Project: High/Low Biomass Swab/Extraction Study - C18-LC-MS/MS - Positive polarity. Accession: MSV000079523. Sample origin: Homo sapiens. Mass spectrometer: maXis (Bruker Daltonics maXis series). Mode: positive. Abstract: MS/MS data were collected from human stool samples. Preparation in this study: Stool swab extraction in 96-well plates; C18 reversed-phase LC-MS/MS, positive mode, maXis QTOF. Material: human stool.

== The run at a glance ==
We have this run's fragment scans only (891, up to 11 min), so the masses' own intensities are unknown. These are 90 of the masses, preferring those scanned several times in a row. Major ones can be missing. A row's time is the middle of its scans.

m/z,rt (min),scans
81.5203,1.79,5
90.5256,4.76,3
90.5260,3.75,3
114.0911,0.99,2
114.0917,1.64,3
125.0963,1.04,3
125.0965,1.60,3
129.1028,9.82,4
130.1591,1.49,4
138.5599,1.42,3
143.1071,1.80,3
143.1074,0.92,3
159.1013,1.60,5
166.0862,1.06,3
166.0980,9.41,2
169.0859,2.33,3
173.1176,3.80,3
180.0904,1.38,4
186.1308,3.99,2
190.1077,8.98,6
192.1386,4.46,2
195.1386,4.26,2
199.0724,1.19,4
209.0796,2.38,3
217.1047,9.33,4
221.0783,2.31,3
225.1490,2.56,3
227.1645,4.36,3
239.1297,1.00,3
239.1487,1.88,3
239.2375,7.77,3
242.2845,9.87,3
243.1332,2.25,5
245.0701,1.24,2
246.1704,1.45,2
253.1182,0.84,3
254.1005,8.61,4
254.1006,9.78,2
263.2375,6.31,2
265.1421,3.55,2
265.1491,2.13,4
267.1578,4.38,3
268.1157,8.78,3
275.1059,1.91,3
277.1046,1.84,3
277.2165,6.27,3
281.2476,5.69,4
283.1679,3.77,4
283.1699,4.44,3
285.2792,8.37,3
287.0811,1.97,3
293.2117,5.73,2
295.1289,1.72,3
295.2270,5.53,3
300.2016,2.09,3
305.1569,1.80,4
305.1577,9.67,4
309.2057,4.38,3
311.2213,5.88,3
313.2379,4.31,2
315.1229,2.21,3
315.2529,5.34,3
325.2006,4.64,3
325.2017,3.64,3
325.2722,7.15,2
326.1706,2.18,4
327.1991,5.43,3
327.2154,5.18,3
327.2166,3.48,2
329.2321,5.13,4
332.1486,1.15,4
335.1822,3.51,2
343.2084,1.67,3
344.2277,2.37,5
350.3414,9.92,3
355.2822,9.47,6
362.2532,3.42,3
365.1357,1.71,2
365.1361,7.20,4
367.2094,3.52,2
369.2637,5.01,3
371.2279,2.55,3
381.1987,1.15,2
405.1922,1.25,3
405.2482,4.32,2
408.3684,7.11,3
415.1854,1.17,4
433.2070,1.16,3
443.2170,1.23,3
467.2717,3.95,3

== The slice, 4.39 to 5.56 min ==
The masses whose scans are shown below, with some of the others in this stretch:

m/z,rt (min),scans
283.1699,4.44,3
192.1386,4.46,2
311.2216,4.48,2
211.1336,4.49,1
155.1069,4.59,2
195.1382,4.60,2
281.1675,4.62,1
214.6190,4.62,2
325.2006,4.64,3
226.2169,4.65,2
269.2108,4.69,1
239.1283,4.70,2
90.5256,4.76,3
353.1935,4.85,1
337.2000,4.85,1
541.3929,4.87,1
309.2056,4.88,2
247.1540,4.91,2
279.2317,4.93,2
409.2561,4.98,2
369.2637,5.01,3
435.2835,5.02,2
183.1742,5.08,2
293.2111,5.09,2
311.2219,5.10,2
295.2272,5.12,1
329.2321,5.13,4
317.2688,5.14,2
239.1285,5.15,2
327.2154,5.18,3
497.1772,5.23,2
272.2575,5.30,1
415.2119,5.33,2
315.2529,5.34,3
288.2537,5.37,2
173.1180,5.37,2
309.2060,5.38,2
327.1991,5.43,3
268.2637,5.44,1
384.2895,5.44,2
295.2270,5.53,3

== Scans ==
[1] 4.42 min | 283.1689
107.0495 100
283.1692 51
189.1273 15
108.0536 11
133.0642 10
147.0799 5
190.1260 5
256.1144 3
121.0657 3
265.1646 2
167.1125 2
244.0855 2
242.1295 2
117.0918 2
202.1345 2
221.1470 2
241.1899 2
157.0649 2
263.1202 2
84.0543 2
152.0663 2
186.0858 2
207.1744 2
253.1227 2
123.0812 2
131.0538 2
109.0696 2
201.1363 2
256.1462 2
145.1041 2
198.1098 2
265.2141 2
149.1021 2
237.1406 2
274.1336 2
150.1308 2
The ion is C19H23O2+. (p = 1.00).
Peaks: 107.0495 C7H7O+ (loss of C12H16O); 133.0642 C9H9O+ (loss of C10H14O); 147.0799 C10H11O+ (loss of C9H12O); 189.1273 C13H17O+ (loss of C6H6O); 283.1692 C19H23O2+ (precursor)
Possible structures for C19H24O3 [M+H-H2O]+ (probability): Centrolobol, Oc1ccc(CCCCC(O)CCc2ccc(O)cc2)cc1: 0.10; not listed: 0.90

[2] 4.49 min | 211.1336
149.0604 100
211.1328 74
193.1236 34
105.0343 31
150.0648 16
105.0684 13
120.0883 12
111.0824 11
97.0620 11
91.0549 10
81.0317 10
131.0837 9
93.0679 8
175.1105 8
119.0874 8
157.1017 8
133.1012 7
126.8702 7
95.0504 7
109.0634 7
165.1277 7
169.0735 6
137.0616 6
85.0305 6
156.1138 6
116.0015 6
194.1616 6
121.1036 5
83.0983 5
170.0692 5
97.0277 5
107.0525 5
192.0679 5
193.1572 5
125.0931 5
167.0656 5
The ion is C12H19O3+. (p = 0.97).
Peaks: 91.0549 C7H7+ (loss of C5H12O3); 95.0504 C6H7O+ (loss of C6H12O2); 97.0277 C5H5O2+ (loss of C7H14O); 105.0343 C7H5O+; 109.0634 C7H9O+ (loss of C5H10O2); 133.1012 C10H13+ (loss of C2H6O3); 149.0604 C9H9O2+; 157.1017 C12H13+ (loss of 3 H2O); 165.1277 C11H17O+ (loss of CH2O2); 175.1105 C12H15O+ (loss of 2 H2O); 193.1236 C12H17O2+ (loss of H2O); 211.1328 C12H19O3+ (precursor)

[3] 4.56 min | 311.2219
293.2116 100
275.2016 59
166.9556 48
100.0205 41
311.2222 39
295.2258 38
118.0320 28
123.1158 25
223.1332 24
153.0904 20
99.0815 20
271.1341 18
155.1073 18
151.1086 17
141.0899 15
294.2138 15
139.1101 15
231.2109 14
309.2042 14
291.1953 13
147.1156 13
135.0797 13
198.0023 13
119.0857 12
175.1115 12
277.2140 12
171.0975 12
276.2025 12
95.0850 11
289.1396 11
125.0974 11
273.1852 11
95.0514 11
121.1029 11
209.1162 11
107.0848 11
The ion is C18H31O4+. (p = 0.95).
Peaks: 95.0850 C7H11+; 99.0815 C6H11O+; 107.0848 C8H11+; 119.0857 C9H11+ (loss of C9H20O4); 123.1158 C9H15+ (loss of C9H16O4); 125.0974 C8H13O+ (loss of C10H18O3); 135.0797 C9H11O+ (loss of C9H20O3); 141.0899 C8H13O2+ (loss of C10H18O2); 147.1156 C11H15+ (loss of C7H16O4); 153.0904 C9H13O2+ (loss of C9H18O2); 155.1073 C9H15O2+ (loss of C9H16O2); 209.1162 C12H17O3+ (loss of C6H14O); 223.1332 C13H19O3+ (loss of C5H12O); 231.2109 C17H27+ (loss of CH4O4); 275.2016 C18H27O2+ (loss of 2 H2O); 293.2116 C18H29O3+ (loss of H2O); 311.2222 C18H31O4+ (precursor)

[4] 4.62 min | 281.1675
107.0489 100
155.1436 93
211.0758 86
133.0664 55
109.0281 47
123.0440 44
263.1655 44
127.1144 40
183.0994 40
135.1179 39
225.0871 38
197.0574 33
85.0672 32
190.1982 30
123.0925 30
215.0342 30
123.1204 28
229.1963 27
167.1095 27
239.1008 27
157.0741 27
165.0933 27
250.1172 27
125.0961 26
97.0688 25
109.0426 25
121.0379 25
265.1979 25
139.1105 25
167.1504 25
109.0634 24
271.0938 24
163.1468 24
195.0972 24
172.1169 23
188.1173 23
Low-mass fragments fit 135.1179 C10H15+, 123.0925 C7H11N2+.

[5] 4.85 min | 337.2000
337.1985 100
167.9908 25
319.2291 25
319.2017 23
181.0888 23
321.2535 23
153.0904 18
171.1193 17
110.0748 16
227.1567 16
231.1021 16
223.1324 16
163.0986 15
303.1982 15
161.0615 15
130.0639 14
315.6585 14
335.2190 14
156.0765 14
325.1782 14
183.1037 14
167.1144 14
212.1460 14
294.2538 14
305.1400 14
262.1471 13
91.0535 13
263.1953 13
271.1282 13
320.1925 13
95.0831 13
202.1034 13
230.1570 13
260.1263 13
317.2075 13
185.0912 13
Tentative composition C17H30NaO5+. Another ion of the same compound would help confirm this. Some main peaks are unassigned, so the spectrum may be mixed.

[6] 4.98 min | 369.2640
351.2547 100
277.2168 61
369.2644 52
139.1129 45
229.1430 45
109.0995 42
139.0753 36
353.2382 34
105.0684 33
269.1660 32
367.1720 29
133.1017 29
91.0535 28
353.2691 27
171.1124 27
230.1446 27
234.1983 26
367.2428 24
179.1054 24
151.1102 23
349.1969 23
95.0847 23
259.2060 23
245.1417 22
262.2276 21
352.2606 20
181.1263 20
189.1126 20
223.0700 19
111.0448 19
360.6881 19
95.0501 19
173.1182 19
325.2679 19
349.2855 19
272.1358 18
The ion is C21H37O5+. (p = 0.90).
Peaks: 91.0535 C7H7+; 95.0501 C6H7O+; 95.0847 C7H11+; 111.0448 C6H7O2+; 133.1017 C10H13+; 139.0753 C8H11O2+; 139.1129 C9H15O+; 173.1182 C9H17O3+ (loss of C12H20O2); 179.1054 C11H15O2+ (loss of C10H22O3); 189.1126 C9H17O4+ (loss of C12H20O); 229.1430 C12H21O4+ (loss of C9H16O); 259.2060 C18H27O+; 277.2168 C18H29O2+ (loss of C3H8O3); 351.2547 C21H35O4+ (loss of H2O); 369.2644 C21H37O5+ (precursor)

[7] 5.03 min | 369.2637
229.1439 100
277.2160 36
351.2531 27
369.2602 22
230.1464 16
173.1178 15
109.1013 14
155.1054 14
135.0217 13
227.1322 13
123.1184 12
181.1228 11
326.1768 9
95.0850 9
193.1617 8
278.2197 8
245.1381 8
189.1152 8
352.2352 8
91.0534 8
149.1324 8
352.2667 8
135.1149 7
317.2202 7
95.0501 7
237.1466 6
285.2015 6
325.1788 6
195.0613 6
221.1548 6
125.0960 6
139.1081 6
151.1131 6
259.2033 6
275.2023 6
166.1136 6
Tentative composition C21H37O5+. (p = 0.81).
Peaks: 91.0534 C7H7+; 95.0501 C6H7O+; 95.0850 C7H11+; 109.1013 C8H13+; 123.1184 C9H15+; 125.0960 C8H13O+; 149.1324 C11H17+; 151.1131 C10H15O+; 155.1054 C9H15O2+; 173.1178 C9H17O3+ (loss of C12H20O2); 181.1228 C11H17O2+ (loss of C10H20O3); 221.1548 C14H21O2+ (loss of C7H16O3); 229.1439 C12H21O4+ (loss of C9H16O); 237.1466 C14H21O3+ (loss of C7H16O2); 245.1381 C12H21O5+ (loss of C9H16); 275.2023 C18H27O2+; 277.2160 C18H29O2+ (loss of C3H8O3); 351.2531 C21H35O4+ (loss of H2O); 369.2602 C21H37O5+ (precursor)

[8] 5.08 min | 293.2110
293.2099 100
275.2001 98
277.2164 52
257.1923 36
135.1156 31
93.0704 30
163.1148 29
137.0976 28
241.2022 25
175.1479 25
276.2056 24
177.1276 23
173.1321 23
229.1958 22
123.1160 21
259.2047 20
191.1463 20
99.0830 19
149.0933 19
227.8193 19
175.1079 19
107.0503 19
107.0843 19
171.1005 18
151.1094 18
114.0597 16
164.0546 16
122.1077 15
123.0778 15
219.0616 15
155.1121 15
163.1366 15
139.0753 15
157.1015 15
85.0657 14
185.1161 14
Level 4: C18H29O3+.
Peaks: 85.0657 C5H9O+; 93.0704 C7H9+; 107.0503 C7H7O+ (loss of C11H22O2); 107.0843 C8H11+ (loss of C10H18O3); 123.1160 C9H15+ (loss of C9H14O3); 135.1156 C10H15+ (loss of C8H14O3); 137.0976 C9H13O+ (loss of C9H16O2); 139.0753 C8H11O2+ (loss of C10H18O); 157.1015 C12H13+; 171.1005 C9H15O3+ (loss of C9H14); 173.1321 C13H17+ (loss of C5H12O3); 175.1479 C13H19+ (loss of C5H10O3); 177.1276 C12H17O+ (loss of C6H12O2); 185.1161 C10H17O3+ (loss of C8H12); 229.1958 C17H25+ (loss of CH2O2 + H2O); 257.1923 C18H25O+ (loss of 2 H2O); 275.2001 C18H27O2+ (loss of H2O); 293.2099 C18H29O3+ (precursor)

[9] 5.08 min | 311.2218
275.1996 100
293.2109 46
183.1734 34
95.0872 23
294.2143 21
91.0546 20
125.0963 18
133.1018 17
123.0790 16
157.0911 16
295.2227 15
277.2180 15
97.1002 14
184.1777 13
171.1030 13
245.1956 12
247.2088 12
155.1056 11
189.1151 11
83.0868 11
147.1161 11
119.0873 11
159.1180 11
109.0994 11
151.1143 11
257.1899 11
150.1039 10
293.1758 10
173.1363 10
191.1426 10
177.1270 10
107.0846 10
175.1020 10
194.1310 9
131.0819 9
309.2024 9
The ion is C18H31O4+. (p = 0.99).
Peaks: 83.0868 C6H11+; 91.0546 C7H7+; 97.1002 C7H13+; 107.0846 C8H11+; 125.0963 C8H13O+ (loss of C10H18O3); 133.1018 C10H13+ (loss of C8H18O4); 147.1161 C11H15+ (loss of C7H16O4); 155.1056 C9H15O2+ (loss of C9H16O2); 159.1180 C12H15+; 171.1030 C9H15O3+ (loss of C9H16O); 177.1270 C12H17O+ (loss of C6H14O3); 183.1734 C12H23O+ (loss of C6H8O3); 191.1426 C13H19O+ (loss of C5H12O3); 257.1899 C18H25O+ (loss of 3 H2O); 275.1996 C18H27O2+ (loss of 2 H2O); 293.2109 C18H29O3+ (loss of H2O)

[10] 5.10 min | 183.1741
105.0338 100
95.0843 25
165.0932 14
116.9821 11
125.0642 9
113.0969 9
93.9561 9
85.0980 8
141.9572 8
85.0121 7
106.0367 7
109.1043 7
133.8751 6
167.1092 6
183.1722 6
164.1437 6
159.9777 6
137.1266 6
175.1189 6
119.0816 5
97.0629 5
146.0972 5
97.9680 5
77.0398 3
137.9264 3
Tentative composition C12H23O+. A better scan would help confirm this.

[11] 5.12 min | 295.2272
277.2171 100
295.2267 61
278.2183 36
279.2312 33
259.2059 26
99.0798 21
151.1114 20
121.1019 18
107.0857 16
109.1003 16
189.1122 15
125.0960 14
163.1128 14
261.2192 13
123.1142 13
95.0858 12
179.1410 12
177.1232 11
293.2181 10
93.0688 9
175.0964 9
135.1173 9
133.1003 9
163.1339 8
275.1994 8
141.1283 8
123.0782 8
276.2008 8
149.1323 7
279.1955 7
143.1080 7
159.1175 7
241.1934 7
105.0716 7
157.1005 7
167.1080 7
The ion is C18H31O3+. (p = 1.00).
Peaks: 93.0688 C7H9+; 95.0858 C7H11+; 99.0798 C6H11O+ (loss of C12H20O2); 107.0857 C8H11+ (loss of C10H20O3); 109.1003 C8H13+ (loss of C10H18O3); 121.1019 C9H13+ (loss of C9H18O3); 125.0960 C8H13O+ (loss of C10H18O2); 133.1003 C10H13+ (loss of C8H18O3); 135.1173 C10H15+ (loss of C8H16O3); 141.1283 C9H17O+ (loss of C9H14O2); 143.1080 C8H15O2+ (loss of C10H16O); 149.1323 C11H17+ (loss of C7H14O3); 151.1114 C10H15O+ (loss of C8H16O2); 157.1005 C12H13+; 159.1175 C12H15+; 163.1128 C11H15O+ (loss of C7H16O2); 163.1339 C8H19O3+ (loss of C10H12); 167.1080 C10H15O2+ (loss of C8H16O); 241.1934 C18H25+ (loss of 3 H2O); 259.2059 C18H27O+ (loss of 2 H2O); 277.2171 C18H29O2+ (loss of H2O); 279.1955 C17H27O3+ (loss of CH4); 295.2267 C18H31O3+ (precursor)

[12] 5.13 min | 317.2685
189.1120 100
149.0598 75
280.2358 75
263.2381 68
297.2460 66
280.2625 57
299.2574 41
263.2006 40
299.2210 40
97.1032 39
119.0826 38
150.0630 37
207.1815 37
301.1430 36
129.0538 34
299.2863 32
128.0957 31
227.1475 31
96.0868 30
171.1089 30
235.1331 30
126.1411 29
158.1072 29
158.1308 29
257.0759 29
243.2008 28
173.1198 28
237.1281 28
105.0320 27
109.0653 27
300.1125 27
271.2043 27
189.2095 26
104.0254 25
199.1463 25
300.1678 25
Tentative composition C18H37O4+. Some main peaks are unassigned, so the spectrum may be mixed.

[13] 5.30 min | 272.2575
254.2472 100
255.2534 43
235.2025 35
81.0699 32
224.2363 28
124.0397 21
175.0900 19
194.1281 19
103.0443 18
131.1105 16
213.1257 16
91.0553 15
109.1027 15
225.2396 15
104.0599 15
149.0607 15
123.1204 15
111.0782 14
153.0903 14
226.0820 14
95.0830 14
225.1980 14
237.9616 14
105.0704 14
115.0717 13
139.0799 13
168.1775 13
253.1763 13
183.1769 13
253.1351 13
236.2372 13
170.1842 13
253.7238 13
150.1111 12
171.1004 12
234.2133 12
Tentative composition C16H34NO2+. Some main peaks are unassigned, so the spectrum may be mixed.

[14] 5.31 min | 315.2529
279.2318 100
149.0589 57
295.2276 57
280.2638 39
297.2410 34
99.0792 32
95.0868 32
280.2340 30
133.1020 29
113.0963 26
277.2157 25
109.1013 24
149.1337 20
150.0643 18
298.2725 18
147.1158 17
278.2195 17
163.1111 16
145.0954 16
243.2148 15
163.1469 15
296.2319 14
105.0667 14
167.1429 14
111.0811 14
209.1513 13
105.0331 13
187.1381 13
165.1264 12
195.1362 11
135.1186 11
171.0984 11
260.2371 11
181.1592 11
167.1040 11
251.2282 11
C18H35O4+; most likely C18H34O4 as [M+H]+. No structure assigned. (p = 0.91).
Peaks: 95.0868 C7H11+; 99.0792 C6H11O+; 105.0331 C7H5O+; 109.1013 C8H13+; 111.0811 C7H11O+; 113.0963 C7H13O+; 133.1020 C10H13+; 147.1158 C11H15+; 149.1337 C11H17+; 163.1111 C11H15O+; 163.1469 C12H19+; 165.1264 C11H17O+; 167.1429 C11H19O+ (loss of C7H16O3); 181.1592 C12H21O+ (loss of C6H14O3); 279.2318 C18H31O2+ (loss of 2 H2O); 297.2410 C18H33O3+ (loss of H2O)

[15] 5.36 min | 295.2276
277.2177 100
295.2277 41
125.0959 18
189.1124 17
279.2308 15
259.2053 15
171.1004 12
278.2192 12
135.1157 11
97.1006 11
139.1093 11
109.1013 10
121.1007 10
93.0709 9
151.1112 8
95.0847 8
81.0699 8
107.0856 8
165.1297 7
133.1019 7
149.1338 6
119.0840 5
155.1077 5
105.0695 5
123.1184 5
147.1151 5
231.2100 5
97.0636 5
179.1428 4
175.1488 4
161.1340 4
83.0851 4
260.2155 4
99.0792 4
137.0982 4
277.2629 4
The ion is C18H31O3+. (p = 1.00).
Peaks: 81.0699 C6H9+; 93.0709 C7H9+; 95.0847 C7H11+; 97.0636 C6H9O+ (loss of C12H22O2); 97.1006 C7H13+ (loss of C11H18O3); 105.0695 C8H9+ (loss of C10H22O3); 107.0856 C8H11+ (loss of C10H20O3); 109.1013 C8H13+ (loss of C10H18O3); 121.1007 C9H13+ (loss of C9H18O3); 123.1184 C9H15+ (loss of C9H16O3); 125.0959 C8H13O+ (loss of C10H18O2); 133.1019 C10H13+ (loss of C8H18O3); 135.1157 C10H15+ (loss of C8H16O3); 149.1338 C11H17+ (loss of C7H14O3); 151.1112 C10H15O+ (loss of C8H16O2); 155.1077 C9H15O2+ (loss of C9H16O); 161.1340 C12H17+ (loss of C6H14O3); 171.1004 C9H15O3+ (loss of C9H16); 175.1488 C13H19+ (loss of C5H12O3); 179.1428 C12H19O+ (loss of C6H12O2); 231.2100 C17H27+ (loss of CH2O2 + H2O); 259.2053 C18H27O+ (loss of 2 H2O); 277.2177 C18H29O2+ (loss of H2O); 295.2277 C18H31O3+ (precursor)

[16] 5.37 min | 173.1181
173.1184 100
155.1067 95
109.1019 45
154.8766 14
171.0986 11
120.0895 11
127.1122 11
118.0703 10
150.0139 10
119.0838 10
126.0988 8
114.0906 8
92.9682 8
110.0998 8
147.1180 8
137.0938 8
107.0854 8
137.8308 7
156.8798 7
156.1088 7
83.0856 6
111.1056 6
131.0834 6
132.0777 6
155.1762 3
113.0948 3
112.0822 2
C9H17O3+; most likely C9H16O3 as [M+H]+. No structure assigned. (p = 0.93).
Peaks: 83.0856 C6H11+ (loss of C3H6O3); 107.0854 C8H11+; 109.1019 C8H13+ (loss of CH2O2 + H2O); 127.1122 C8H15O+ (loss of CH2O2); 155.1067 C9H15O2+ (loss of H2O); 173.1184 C9H17O3+ (precursor)
Possible structures for C9H16O3 [M+H]+ (probability): FA 9:1+1O, O=CCCCCCCCC(=O)O: 0.10; 5-(2-hydroxyethyl)-3,3,5-trimethyloxolan-2-one, CC1(CCO)CC(C)(C)C(=O)O1: 0.06; 3-[(1R)-1-hydroxybutyl]-3-methyloxolan-2-one, CCCC(O)C1(C)CCOC1=O: 0.03; not listed: 0.81

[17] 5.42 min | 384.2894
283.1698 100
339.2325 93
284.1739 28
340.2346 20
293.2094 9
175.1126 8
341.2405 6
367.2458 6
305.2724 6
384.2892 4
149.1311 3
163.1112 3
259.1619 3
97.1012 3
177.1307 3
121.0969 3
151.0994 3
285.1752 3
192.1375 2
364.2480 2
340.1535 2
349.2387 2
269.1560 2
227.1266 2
The ion is C25H38NO2+. (p = 0.97). Likely class: Benzene and substituted derivatives.
Peaks: 175.1126 C12H15O+; 283.1698 C19H23O2+ (loss of C6H15N); 339.2325 C23H31O2+ (loss of C2H7N); 384.2892 C25H38NO2+ (precursor)

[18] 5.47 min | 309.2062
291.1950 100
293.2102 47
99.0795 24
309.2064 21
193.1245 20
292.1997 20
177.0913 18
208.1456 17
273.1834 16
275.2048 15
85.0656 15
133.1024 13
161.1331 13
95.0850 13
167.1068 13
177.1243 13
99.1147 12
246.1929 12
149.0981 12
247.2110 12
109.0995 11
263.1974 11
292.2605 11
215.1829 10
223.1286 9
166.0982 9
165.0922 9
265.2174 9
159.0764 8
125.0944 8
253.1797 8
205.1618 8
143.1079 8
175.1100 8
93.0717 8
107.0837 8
The ion is C18H29O4+. (p = 0.94).
Peaks: 85.0656 C5H9O+; 95.0850 C7H11+; 99.0795 C6H11O+; 133.1024 C10H13+ (loss of C8H16O4); 143.1079 C8H15O2+ (loss of C10H14O2); 161.1331 C12H17+ (loss of C6H12O4); 165.0922 C10H13O2+ (loss of C8H16O2); 167.1068 C10H15O2+ (loss of C8H14O2); 177.0913 C11H13O2+ (loss of C7H16O2); 253.1797 C15H25O3+ (loss of C3H4O); 265.2174 C17H29O2+ (loss of CO2); 273.1834 C18H25O2+ (loss of 2 H2O); 291.1950 C18H27O3+ (loss of H2O); 309.2064 C18H29O4+ (precursor)

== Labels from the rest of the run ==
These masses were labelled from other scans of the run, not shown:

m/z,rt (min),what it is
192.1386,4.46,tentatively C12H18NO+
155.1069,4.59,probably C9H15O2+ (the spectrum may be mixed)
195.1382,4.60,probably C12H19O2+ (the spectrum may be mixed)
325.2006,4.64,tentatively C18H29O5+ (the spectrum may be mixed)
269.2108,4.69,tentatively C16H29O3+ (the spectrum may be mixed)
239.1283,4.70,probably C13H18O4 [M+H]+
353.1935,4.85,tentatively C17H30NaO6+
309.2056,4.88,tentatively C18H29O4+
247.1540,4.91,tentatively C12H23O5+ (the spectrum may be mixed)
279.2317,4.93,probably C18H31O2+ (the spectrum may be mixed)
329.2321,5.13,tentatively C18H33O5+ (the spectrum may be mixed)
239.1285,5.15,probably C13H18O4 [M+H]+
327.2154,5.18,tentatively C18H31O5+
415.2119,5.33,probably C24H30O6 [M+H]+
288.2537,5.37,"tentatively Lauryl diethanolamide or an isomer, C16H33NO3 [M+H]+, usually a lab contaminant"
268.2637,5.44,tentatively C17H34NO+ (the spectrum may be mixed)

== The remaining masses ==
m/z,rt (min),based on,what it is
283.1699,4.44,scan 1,C19H23O2+
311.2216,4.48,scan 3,C18H31O4+
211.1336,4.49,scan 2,C12H19O3+
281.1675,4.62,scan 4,not assigned
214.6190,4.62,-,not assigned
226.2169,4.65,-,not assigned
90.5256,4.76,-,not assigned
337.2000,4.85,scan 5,tentatively C17H30NaO5+ (the spectrum may be mixed)
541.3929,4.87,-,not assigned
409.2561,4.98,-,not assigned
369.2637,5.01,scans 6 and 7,C21H37O5+
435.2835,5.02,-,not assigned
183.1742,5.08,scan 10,tentatively C12H23O+
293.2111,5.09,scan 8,C18H29O3+
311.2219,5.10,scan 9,C18H31O4+
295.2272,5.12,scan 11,C18H31O3+
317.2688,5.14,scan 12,tentatively C18H37O4+ (the spectrum may be mixed)
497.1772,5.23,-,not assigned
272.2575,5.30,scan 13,tentatively C16H34NO2+ (the spectrum may be mixed)
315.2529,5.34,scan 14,probably C18H34O4 [M+H]+
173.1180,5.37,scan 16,probably C9H16O3 [M+H]+
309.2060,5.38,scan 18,C18H29O4+
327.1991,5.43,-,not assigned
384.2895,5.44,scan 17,C25H38NO2+
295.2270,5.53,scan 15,C18H31O3+